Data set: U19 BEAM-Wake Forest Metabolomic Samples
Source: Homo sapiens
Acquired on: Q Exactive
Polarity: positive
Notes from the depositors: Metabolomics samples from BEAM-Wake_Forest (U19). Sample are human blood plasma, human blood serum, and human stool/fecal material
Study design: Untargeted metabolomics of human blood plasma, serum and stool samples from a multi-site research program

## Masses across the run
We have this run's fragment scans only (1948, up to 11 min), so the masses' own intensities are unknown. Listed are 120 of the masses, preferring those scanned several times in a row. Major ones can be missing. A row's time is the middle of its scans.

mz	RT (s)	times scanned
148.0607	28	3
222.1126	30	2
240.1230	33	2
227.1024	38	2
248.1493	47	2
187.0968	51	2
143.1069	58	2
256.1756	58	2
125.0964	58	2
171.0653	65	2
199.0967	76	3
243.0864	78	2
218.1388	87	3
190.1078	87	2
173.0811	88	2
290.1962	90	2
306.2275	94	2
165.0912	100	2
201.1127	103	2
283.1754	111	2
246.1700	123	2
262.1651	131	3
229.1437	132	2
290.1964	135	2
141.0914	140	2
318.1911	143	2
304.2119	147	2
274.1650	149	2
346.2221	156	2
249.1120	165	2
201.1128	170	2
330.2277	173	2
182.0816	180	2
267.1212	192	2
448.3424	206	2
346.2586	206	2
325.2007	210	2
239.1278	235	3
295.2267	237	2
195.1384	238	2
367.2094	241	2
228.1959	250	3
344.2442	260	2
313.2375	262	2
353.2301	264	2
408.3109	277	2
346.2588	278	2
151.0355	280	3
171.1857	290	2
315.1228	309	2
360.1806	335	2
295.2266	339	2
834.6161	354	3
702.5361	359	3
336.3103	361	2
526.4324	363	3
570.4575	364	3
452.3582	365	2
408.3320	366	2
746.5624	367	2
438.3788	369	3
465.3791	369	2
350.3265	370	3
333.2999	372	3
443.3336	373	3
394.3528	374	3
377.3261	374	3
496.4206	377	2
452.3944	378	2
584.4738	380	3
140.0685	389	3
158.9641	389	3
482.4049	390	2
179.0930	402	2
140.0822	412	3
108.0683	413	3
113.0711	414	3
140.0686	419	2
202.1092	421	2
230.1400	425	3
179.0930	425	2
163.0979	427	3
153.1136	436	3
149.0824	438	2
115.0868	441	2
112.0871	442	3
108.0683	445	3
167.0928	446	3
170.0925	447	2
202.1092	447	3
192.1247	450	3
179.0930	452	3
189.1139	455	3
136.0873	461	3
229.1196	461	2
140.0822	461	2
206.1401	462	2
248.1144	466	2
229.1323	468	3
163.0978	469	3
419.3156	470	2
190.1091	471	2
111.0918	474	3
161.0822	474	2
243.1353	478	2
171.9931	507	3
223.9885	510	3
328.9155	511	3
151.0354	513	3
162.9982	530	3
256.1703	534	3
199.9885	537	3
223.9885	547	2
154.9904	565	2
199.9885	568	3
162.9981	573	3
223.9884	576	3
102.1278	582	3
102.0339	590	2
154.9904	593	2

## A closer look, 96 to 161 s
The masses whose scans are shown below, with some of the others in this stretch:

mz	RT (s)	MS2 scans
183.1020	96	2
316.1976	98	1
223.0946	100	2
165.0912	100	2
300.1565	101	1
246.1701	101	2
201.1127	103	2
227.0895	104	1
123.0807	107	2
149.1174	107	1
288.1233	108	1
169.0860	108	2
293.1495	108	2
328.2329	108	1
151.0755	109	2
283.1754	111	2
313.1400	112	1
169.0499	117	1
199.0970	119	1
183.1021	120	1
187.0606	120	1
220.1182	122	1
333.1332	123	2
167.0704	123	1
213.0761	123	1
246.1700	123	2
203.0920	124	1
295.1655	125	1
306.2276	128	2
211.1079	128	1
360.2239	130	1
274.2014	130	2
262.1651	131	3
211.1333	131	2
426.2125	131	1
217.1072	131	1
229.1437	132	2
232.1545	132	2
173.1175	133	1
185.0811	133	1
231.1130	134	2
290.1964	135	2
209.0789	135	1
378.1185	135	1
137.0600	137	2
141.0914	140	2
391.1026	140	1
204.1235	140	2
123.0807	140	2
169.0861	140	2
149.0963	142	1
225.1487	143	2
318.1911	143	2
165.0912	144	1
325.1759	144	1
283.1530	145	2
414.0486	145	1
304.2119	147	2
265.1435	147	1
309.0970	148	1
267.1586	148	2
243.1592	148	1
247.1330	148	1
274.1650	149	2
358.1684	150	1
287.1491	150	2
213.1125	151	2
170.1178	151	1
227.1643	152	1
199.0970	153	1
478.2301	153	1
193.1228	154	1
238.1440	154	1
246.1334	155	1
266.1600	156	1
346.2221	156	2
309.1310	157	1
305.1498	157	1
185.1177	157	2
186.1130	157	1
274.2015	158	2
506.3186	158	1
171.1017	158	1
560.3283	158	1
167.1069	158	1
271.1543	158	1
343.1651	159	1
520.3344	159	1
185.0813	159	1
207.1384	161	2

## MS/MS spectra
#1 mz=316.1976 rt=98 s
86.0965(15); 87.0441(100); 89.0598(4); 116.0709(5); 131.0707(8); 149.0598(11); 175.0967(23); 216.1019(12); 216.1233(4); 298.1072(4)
Small ions: 116.0709 C5H10NO2+, 87.0441 C4H7O2+, 86.0965 C5H12N+.

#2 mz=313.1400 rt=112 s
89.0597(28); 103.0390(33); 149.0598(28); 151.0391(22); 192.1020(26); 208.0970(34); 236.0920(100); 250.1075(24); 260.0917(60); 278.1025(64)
Ion C14H21N2O6+, likely [M+NH4]+ of C14H17NO6; structure open.
Annotated peaks: 89.0597: C4H9O2+ | 103.0390: C4H7O3+ | 149.0598: C9H9O2+ | 151.0391: C8H7O3+ | 192.1020: C11H14NO2+ | 208.0970: C11H14NO3+ | 236.0920: C12H14NO4+ | 250.1075: C13H16NO4+ | 260.0917: C14H14NO4+ | 278.1025: C14H16NO5+

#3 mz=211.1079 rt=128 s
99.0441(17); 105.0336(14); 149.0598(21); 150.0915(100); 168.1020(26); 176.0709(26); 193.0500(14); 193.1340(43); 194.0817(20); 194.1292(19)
Ion C10H15N2O3+, likely [M+H]+ of C10H14N2O3; structure open.
Annotated peaks: 99.0441: C5H7O2+ | 105.0336: C7H5O+ | 149.0598: C9H9O2+ | 150.0915: C9H12NO+ | 168.1020: C9H14NO2+ | 176.0709: C10H10NO2+ | 194.0817: C10H12NO3+

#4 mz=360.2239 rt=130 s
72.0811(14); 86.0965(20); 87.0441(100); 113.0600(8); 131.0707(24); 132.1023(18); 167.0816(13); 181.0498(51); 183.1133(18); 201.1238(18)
Small ions: 167.0816 C8H11N2O2+, 132.1023 C6H14NO2+, 131.0707 C6H11O3+, 113.0600 C6H9O2+, 87.0441 C4H7O2+, 86.0965 C5H12N+, 72.0811 C4H10N+. Possible markers: 86.0965 (leucine or isoleucine immonium).

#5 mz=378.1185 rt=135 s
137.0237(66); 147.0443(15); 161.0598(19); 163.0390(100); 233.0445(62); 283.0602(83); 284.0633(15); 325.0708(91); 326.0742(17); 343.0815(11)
Ion C18H20NO8+, likely [M+NH4]+ of C18H16O8; structure open.
Annotated peaks: 137.0237: C7H5O3+ | 147.0443: C9H7O2+ | 161.0598: C10H9O2+ | 163.0390: C9H7O3+ | 233.0445: C12H9O5+ | 283.0602: C16H11O5+ | 325.0708: C18H13O6+ | 343.0815: C18H15O7+
Possible structures for C18H16O8 [M+NH4]+ (probability): O=C(O)C1C(c2ccc(O)c(O)c2)C(C(=O)O)C1c1ccc(O)c(O)c1 6% | O=C(O)CC(C(=Cc1ccc(O)c(O)c1)C(=O)O)c1ccc(O)c(O)c1 (in silico) 5% | not listed 89%

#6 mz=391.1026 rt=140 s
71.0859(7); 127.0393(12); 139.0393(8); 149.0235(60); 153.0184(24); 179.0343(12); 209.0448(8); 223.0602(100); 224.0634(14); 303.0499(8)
Ion C19H19O9+, likely [M+H]+ of C19H18O9; structure open.
Annotated peaks: 71.0859: C5H11+ | 127.0393: C6H7O3+ | 139.0393: C7H7O3+ | 149.0235: C8H5O3+ | 153.0184: C7H5O4+ | 179.0343: C9H7O4+ | 209.0448: C10H9O5+ | 223.0602: C11H11O5+ | 303.0499: C15H11O7+

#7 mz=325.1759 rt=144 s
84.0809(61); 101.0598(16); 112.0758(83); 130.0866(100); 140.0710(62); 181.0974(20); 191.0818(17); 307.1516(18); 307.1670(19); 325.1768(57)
Best ion formula, uncertain: C16H25N2O5+.
Annotated peaks: 84.0809: C5H10N+ | 101.0598: C5H9O2+ | 112.0758: C6H10NO+ | 130.0866: C6H12NO2+ | 140.0710: C7H10NO2+ | 181.0974: C9H13N2O2+ | 191.0818: C10H11N2O2+ | 325.1768: precursor

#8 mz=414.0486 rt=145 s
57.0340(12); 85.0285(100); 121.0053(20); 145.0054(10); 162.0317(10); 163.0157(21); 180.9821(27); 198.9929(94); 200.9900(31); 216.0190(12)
Composition C12H23Cl3NO8+; not identified further. Class: Organooxygen compounds.
Annotated peaks: 57.0340: C3H5O+ | 85.0285: C4H5O2+ | 121.0053: C4H6ClO2+ | 145.0054: C6H6ClO2+ | 162.0317: C6H9ClNO2+ | 163.0157: C6H8ClO3+ | 180.9821: C6H7Cl2O2+ | 198.9929: C6H9Cl2O3+ | 216.0190: C6H12Cl2NO3+

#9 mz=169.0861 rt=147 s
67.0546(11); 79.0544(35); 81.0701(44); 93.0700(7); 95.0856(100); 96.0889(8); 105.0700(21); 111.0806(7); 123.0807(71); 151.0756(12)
Composition C9H13O3+; not identified further.
Annotated peaks: 67.0546: C5H7+ | 79.0544: C6H7+ | 81.0701: C6H9+ | 93.0700: C7H9+ | 95.0856: C7H11+ | 105.0700: C8H9+ | 111.0806: C7H11O+ | 123.0807: C8H11O+ | 151.0756: C9H11O2+

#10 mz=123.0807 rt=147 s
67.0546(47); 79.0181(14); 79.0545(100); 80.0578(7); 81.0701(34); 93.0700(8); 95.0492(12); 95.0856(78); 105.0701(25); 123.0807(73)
Composition C8H11O+; not identified further.
Annotated peaks: 67.0546: C5H7+ | 79.0181: C5H3O+ | 79.0545: C6H7+ | 81.0701: C6H9+ | 93.0700: C7H9+ | 95.0492: C6H7O+ | 95.0856: C7H11+ | 105.0701: C8H9+ | 123.0807: precursor

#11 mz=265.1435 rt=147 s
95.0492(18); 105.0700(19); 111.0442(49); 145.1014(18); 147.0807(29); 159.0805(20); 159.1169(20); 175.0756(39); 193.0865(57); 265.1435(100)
Composition C15H21O4+; not identified further.
Annotated peaks: 95.0492: C6H7O+ | 105.0700: C8H9+ | 111.0442: C6H7O2+ | 145.1014: C11H13+ | 147.0807: C10H11O+ | 159.0805: C11H11O+ | 159.1169: C12H15+ | 175.0756: C11H11O2+ | 193.0865: C11H13O3+ | 265.1435: precursor

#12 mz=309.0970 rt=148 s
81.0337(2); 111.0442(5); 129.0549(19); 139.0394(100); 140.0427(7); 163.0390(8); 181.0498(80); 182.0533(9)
Best ion formula, uncertain: C15H17O7+.
Annotated peaks: 111.0442: C6H7O2+ | 129.0549: C6H9O3+ | 139.0394: C7H7O3+ | 163.0390: C9H7O3+ | 181.0498: C9H9O4+

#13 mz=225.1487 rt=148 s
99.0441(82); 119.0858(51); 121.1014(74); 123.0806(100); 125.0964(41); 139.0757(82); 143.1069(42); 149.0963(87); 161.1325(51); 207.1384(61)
Composition C13H21O3+; not identified further.
Annotated peaks: 99.0441: C5H7O2+ | 119.0858: C9H11+ | 121.1014: C9H13+ | 123.0806: C8H11O+ | 125.0964: C8H13O+ | 139.0757: C8H11O2+ | 143.1069: C8H15O2+ | 149.0963: C10H13O+ | 161.1325: C12H17+ | 207.1384: C13H19O2+

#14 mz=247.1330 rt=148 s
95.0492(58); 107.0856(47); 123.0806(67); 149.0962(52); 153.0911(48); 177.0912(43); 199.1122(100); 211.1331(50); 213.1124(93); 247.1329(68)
Composition C15H19O3+; not identified further.
Annotated peaks: 95.0492: C6H7O+ | 107.0856: C8H11+ | 123.0806: C8H11O+ | 149.0962: C10H13O+ | 153.0911: C9H13O2+ | 177.0912: C11H13O2+ | 199.1122: C14H15O+ | 247.1329: precursor

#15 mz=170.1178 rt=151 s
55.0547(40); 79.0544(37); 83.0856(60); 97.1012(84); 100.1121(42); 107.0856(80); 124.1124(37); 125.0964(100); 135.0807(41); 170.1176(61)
Composition C9H16NO2+; not identified further.
Annotated peaks: 55.0547: C4H7+ | 79.0544: C6H7+ | 83.0856: C6H11+ | 97.1012: C7H13+ | 100.1121: C6H14N+ | 107.0856: C8H11+ | 124.1124: C8H14N+ | 125.0964: C8H13O+ | 135.0807: C9H11O+ | 170.1176: precursor

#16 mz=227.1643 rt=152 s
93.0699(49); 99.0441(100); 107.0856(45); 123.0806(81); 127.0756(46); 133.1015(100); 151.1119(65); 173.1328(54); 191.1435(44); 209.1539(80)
Composition C13H23O3+; not identified further.
Annotated peaks: 93.0699: C7H9+ | 99.0441: C5H7O2+ | 107.0856: C8H11+ | 123.0806: C8H11O+ | 127.0756: C7H11O2+ | 133.1015: C10H13+ | 151.1119: C10H15O+ | 173.1328: C13H17+ | 191.1435: C13H19O+ | 209.1539: C13H21O2+

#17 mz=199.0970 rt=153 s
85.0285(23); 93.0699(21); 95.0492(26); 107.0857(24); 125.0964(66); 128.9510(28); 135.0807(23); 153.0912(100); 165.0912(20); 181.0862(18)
Composition C10H15O4+; not identified further.
Annotated peaks: 85.0285: C4H5O2+ | 93.0699: C7H9+ | 95.0492: C6H7O+ | 107.0857: C8H11+ | 125.0964: C8H13O+ | 135.0807: C9H11O+ | 153.0912: C9H13O2+ | 181.0862: C10H13O3+

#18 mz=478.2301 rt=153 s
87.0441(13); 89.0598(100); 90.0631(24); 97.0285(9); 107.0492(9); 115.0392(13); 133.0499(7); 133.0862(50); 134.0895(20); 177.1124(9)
[M+NH4]+ of C21H32O11; a weak lead is CC(CCc1ccc(O)cc1)OC1OC(COC2OCC(O)(CO)C2O)C(O)C(O)C1O or something close to it.
Annotated peaks: 87.0441: C4H7O2+ | 89.0598: C4H9O2+ | 97.0285: C5H5O2+ | 107.0492: C7H7O+ | 115.0392: C5H7O3+ | 133.0499: C5H9O4+ | 133.0862: C6H13O3+ | 177.1124: C8H17O4+
Possible structures for C21H32O11 [M+NH4]+ (probability): CC(CCc1ccc(O)cc1)OC1OC(COC2OCC(O)(CO)C2O)C(O)C(O)C1O 21% | not listed 79%

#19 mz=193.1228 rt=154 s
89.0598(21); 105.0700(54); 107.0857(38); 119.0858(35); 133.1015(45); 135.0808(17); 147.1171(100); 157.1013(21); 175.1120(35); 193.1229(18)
Precursor ion composition C12H17O2+; no structure assigned.
Annotated peaks: 105.0700: C8H9+ | 107.0857: C8H11+ | 119.0858: C9H11+ | 133.1015: C10H13+ | 135.0808: C9H11O+ | 147.1171: C11H15+ | 157.1013: C12H13+ | 175.1120: C12H15O+ | 193.1229: precursor

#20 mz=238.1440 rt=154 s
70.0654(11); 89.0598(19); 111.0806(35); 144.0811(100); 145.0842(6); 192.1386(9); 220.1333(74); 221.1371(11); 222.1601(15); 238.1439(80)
Composition C13H20NO3+; not identified further.
Annotated peaks: 70.0654: C4H8N+ | 111.0806: C7H11O+ | 144.0811: C10H10N+ | 192.1386: C12H18NO+ | 220.1333: C13H18NO2+ | 238.1439: precursor

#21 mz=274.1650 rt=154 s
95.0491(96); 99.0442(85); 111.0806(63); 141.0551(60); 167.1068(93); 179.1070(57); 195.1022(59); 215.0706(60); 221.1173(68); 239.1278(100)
Composition C13H24NO5+; not identified further.
Annotated peaks: 95.0491: C6H7O+ | 99.0442: C5H7O2+ | 111.0806: C7H11O+ | 141.0551: C7H9O3+ | 167.1068: C10H15O2+ | 179.1070: C11H15O2+ | 195.1022: C11H15O3+ | 221.1173: C13H17O3+ | 239.1278: C13H19O4+

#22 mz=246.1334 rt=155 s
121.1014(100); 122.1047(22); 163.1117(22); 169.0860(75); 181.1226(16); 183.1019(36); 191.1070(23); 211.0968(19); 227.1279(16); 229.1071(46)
Ion C11H20NO5+, likely [M+NH4]+ of C11H16O5; structure open.
Annotated peaks: 121.1014: C9H13+ | 169.0860: C9H13O3+ | 183.1019: C10H15O3+ | 211.0968: C11H15O4+ | 229.1071: C11H17O5+

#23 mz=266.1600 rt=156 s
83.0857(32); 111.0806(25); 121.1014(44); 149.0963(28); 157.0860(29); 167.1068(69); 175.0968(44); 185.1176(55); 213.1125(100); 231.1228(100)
Ion C11H24NO6+, likely [M+NH4]+ of C11H20O6; structure open.
Annotated peaks: 83.0857: C6H11+ | 111.0806: C7H11O+ | 121.1014: C9H13+ | 149.0963: C10H13O+ | 157.0860: C8H13O3+ | 167.1068: C10H15O2+ | 175.0968: C8H15O4+ | 185.1176: C10H17O3+ | 213.1125: C11H17O4+ | 231.1228: C11H19O5+
Possible structures for C11H20O6 [M+NH4]+ (probability): 2,3-dihydroxyundecanedioic acid, O=C(O)CCCCCCCC(O)C(O)C(=O)O 23% | not listed 77%

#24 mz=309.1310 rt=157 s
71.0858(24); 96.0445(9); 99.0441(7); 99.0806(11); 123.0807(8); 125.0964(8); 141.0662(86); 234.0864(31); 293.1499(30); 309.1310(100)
Ion C14H22NaO6+, likely [M+Na]+ of C14H22O6; structure open.

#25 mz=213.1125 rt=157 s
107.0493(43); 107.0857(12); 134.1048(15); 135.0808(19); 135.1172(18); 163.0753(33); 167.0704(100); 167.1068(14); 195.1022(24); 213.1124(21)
Composition C11H17O4+; not identified further. Class: Phenols.
Annotated peaks: 107.0493: C7H7O+ | 107.0857: C8H11+ | 135.0808: C9H11O+ | 135.1172: C10H15+ | 163.0753: C10H11O2+ | 167.0704: C9H11O3+ | 167.1068: C10H15O2+ | 195.1022: C11H15O3+ | 213.1124: precursor

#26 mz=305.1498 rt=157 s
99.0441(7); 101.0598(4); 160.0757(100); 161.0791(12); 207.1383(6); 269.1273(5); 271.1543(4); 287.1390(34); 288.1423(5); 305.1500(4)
Ion C16H21N2O4+, likely [M+H]+ of C16H20N2O4; structure open. Class: Indoles and derivatives.
Annotated peaks: 99.0441: C5H7O2+ | 101.0598: C5H9O2+ | 160.0757: C10H10NO+ | 207.1383: C13H19O2+ | 287.1390: C16H19N2O3+ | 305.1500: precursor
Possible structures for C16H20N2O4 [M+H]+ (probability): O=C(O)CCCCC(=O)NCCc1c[nH]c2ccc(O)cc12 (in silico) 20% | not listed 80%

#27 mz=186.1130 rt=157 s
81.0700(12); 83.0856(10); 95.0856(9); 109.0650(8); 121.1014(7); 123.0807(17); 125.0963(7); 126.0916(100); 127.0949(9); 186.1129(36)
Composition C9H16NO3+; not identified further.
Annotated peaks: 81.0700: C6H9+ | 83.0856: C6H11+ | 95.0856: C7H11+ | 109.0650: C7H9O+ | 123.0807: C8H11O+ | 125.0963: C8H13O+ | 126.0916: C7H12NO+ | 186.1129: precursor

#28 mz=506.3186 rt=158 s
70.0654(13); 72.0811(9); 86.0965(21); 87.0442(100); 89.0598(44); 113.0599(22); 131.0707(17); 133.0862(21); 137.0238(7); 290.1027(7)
Best ion formula, uncertain: C21H48NO12+.
Annotated peaks: 87.0442: C4H7O2+ | 89.0598: C4H9O2+ | 113.0599: C6H9O2+ | 131.0707: C6H11O3+ | 133.0862: C6H13O3+ | 137.0238: C7H5O3+

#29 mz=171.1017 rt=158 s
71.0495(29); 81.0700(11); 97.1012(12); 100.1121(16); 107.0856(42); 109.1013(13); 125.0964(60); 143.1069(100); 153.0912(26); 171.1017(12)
Composition C9H15O3+; not identified further.
Annotated peaks: 71.0495: C4H7O+ | 81.0700: C6H9+ | 97.1012: C7H13+ | 107.0856: C8H11+ | 109.1013: C8H13+ | 125.0964: C8H13O+ | 143.1069: C8H15O2+ | 153.0912: C9H13O2+ | 171.1017: precursor

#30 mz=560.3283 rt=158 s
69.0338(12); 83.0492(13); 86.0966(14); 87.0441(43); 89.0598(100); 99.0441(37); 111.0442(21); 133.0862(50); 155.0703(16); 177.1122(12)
Ion C24H50NO13+, likely [M+NH4]+ of C24H46O13; structure open.
Annotated peaks: 69.0338: C4H5O+ | 83.0492: C5H7O+ | 87.0441: C4H7O2+ | 89.0598: C4H9O2+ | 99.0441: C5H7O2+ | 111.0442: C6H7O2+ | 133.0862: C6H13O3+ | 155.0703: C8H11O3+ | 177.1122: C8H17O4+

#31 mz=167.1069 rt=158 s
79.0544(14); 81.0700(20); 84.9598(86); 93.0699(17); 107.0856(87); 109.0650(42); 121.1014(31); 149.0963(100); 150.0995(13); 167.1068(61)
Composition C10H15O2+; not identified further.
Annotated peaks: 79.0544: C6H7+ | 81.0700: C6H9+ | 93.0699: C7H9+ | 107.0856: C8H11+ | 109.0650: C7H9O+ | 121.1014: C9H13+ | 149.0963: C10H13O+ | 167.1068: precursor

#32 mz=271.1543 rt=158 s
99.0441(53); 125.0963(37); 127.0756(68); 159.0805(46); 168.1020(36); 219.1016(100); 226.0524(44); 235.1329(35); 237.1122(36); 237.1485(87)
Precursor ion composition C14H23O5+; no structure assigned.
Annotated peaks: 99.0441: C5H7O2+ | 125.0963: C8H13O+ | 127.0756: C7H11O2+ | 159.0805: C11H11O+ | 219.1016: C13H15O3+ | 235.1329: C14H19O3+ | 237.1122: C13H17O4+

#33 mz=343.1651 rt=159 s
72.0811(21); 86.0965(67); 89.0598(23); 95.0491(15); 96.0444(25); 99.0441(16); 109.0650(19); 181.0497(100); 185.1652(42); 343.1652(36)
Candidate ion formulas, none certain: C19H23N2O4+, score 0.77. The first would be C19H22N2O4 as [M+H]+. Assuming C19H23N2O4+: fragment formulas: 181.0497 C9H9O4+, 109.0650 C7H9O+, 99.0441 C5H7O2+, 96.0444 C5H6NO+, 95.0491 C6H7O+, 86.0965 C5H12N+, 72.0811 C4H10N+.

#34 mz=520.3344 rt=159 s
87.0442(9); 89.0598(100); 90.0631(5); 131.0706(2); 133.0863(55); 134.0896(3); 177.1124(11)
[M+NH4]+, C22H46O12, O(CCOCCO)CCOCCOCCOCCOCCOCCOCCOCCOCCO, undecaethylene glycol [level 2]. Belongs to Organooxygen compounds.
Annotated peaks: 87.0442: C4H7O2+ | 89.0598: C4H9O2+ | 131.0706: C6H11O3+ | 133.0863: C6H13O3+ | 177.1124: C8H17O4+

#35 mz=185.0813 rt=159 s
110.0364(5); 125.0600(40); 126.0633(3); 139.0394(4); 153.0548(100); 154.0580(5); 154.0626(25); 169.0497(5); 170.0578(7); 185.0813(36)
Ion C9H13O4+, likely [M+H]+ of C9H12O4; structure open.
Annotated peaks: 125.0600: C7H9O2+ | 153.0548: C8H9O3+ | 154.0626: C8H10O3+• | 169.0497: C8H9O4+ | 185.0813: precursor
Possible structures for C9H12O4 [M+H]+ (probability): 3,4,5-Trimethoxyphenol, COc1cc(O)cc(OC)c1OC 28% | 2,4,5-trimethoxyphenol, COc1cc(OC)c(OC)cc1O 14% | 2,4,6-Trimethoxyphenol, COc1cc(OC)c(O)c(OC)c1 3% | not listed 55%

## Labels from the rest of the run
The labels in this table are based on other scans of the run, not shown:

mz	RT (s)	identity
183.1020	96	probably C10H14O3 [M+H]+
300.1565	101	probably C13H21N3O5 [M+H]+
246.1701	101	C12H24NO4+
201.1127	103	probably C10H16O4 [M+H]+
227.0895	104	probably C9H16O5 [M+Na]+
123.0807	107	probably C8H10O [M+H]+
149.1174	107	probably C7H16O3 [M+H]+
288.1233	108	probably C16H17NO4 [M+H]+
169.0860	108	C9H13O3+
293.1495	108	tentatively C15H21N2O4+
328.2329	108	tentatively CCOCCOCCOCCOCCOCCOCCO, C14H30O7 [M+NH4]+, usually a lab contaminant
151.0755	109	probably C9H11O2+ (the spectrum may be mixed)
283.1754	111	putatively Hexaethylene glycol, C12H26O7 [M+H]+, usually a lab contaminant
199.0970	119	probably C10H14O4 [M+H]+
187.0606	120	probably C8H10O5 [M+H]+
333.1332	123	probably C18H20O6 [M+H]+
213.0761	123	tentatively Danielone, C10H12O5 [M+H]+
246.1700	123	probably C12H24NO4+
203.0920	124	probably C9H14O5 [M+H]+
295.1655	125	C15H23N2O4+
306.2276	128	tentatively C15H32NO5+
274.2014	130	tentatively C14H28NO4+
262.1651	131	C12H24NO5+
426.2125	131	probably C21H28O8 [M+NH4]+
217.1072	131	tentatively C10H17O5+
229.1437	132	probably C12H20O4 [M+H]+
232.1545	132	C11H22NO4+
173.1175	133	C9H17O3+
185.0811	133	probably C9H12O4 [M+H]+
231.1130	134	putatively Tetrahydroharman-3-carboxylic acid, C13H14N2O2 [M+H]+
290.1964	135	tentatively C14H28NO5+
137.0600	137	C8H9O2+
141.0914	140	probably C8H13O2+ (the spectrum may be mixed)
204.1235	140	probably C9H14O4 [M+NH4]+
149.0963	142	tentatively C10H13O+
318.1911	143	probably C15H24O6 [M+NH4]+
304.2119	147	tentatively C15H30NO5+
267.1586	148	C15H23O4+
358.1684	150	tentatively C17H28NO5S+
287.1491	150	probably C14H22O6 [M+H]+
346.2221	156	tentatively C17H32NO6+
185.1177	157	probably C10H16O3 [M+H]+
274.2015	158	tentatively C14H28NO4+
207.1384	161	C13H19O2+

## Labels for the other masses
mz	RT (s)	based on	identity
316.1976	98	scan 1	unknown
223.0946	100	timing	probably [M+Na]+ of the molecule that gives 201.1127 (C10H16O4)
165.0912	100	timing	probably [M+H-H2O]+ of the molecule that gives 183.1020 (C10H14O3)
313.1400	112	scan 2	probably C14H17NO6 [M+NH4]+
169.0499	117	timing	probably [M+H-H2O]+ of the molecule that gives 187.0606 (C8H10O5)
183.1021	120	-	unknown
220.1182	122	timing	probably [M+NH4]+ of the molecule that gives 203.0920 (C9H14O5)
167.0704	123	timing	probably [M+H-2H2O]+ of the molecule that gives 203.0920 (C9H14O5)
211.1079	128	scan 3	probably C10H14N2O3 [M+H]+
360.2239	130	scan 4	unknown
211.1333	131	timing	probably [M+H-H2O]+ of the molecule that gives 229.1437 (C12H20O4)
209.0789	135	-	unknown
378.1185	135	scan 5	probably C18H16O8 [M+NH4]+
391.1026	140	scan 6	probably C19H18O9 [M+H]+
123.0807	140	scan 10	C8H11O+
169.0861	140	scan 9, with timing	probably [M+H-H2O]+ of the molecule that gives 204.1235 (C9H14O4)
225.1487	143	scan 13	C13H21O3+
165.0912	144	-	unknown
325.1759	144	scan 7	tentatively C16H25N2O5+
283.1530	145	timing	probably [M+H-H2O]+ of the molecule that gives 318.1911 (C15H24O6)
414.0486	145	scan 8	C12H23Cl3NO8+
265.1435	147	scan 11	C15H21O4+
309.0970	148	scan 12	tentatively C15H17O7+
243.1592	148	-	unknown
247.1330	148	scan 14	C15H19O3+
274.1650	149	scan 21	C13H24NO5+
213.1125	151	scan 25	C11H17O4+
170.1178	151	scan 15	C9H16NO2+
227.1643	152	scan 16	C13H23O3+
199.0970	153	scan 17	C10H15O4+
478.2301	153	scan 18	tentatively CC(CCc1ccc(O)cc1)OC1OC(COC2OCC(O)(CO)C2O)C(O)C(O)C1O or an isomer, C21H32O11 [M+NH4]+
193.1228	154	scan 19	C12H17O2+
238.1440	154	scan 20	C13H20NO3+
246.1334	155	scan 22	probably C11H16O5 [M+NH4]+
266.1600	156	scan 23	probably C11H20O6 [M+NH4]+
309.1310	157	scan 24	probably C14H22O6 [M+Na]+
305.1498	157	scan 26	probably C16H20N2O4 [M+H]+
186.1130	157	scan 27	C9H16NO3+
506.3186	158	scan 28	tentatively C21H48NO12+
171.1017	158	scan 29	C9H15O3+
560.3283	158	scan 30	probably C24H46O13 [M+NH4]+
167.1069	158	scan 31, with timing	probably [M+H-H2O]+ of the molecule that gives 185.1177 (C10H16O3)
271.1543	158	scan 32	C14H23O5+
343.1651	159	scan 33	unknown
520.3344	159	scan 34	putatively undecaethylene glycol, C22H46O12 [M+NH4]+, usually a lab contaminant
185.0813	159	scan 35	probably C9H12O4 [M+H]+

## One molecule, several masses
- At 96 s, 2 masses probably come from one molecule, C10H14O3: 183.1020 [M+H]+ and 165.0912 [M+H-H2O]+.
- At 103 s, 2 masses probably come from one molecule, C10H16O4: 201.1127 [M+H]+ and 223.0946 [M+Na]+.
- At 120 s, 2 masses probably come from one molecule, C8H10O5: 187.0606 [M+H]+ and 169.0499 [M+H-H2O]+.
- At 124 s, 3 masses probably come from one molecule, C9H14O5: 203.0920 [M+H]+, 220.1182 [M+NH4]+ and 167.0704 [M+H-2H2O]+.
- At 132 s, 2 masses probably come from one molecule, C12H20O4: 229.1437 [M+H]+ and 211.1333 [M+H-H2O]+.
- At 140 s, 2 masses probably come from one molecule, C9H14O4: 204.1235 [M+NH4]+ and 169.0861 [M+H-H2O]+.
- At 143 s, 2 masses probably come from one molecule, C15H24O6: 318.1911 [M+NH4]+ and 283.1530 [M+H-H2O]+.
- At 157 s, 2 masses probably come from one molecule, C10H16O3: 185.1177 [M+H]+ and 167.1069 [M+H-H2O]+.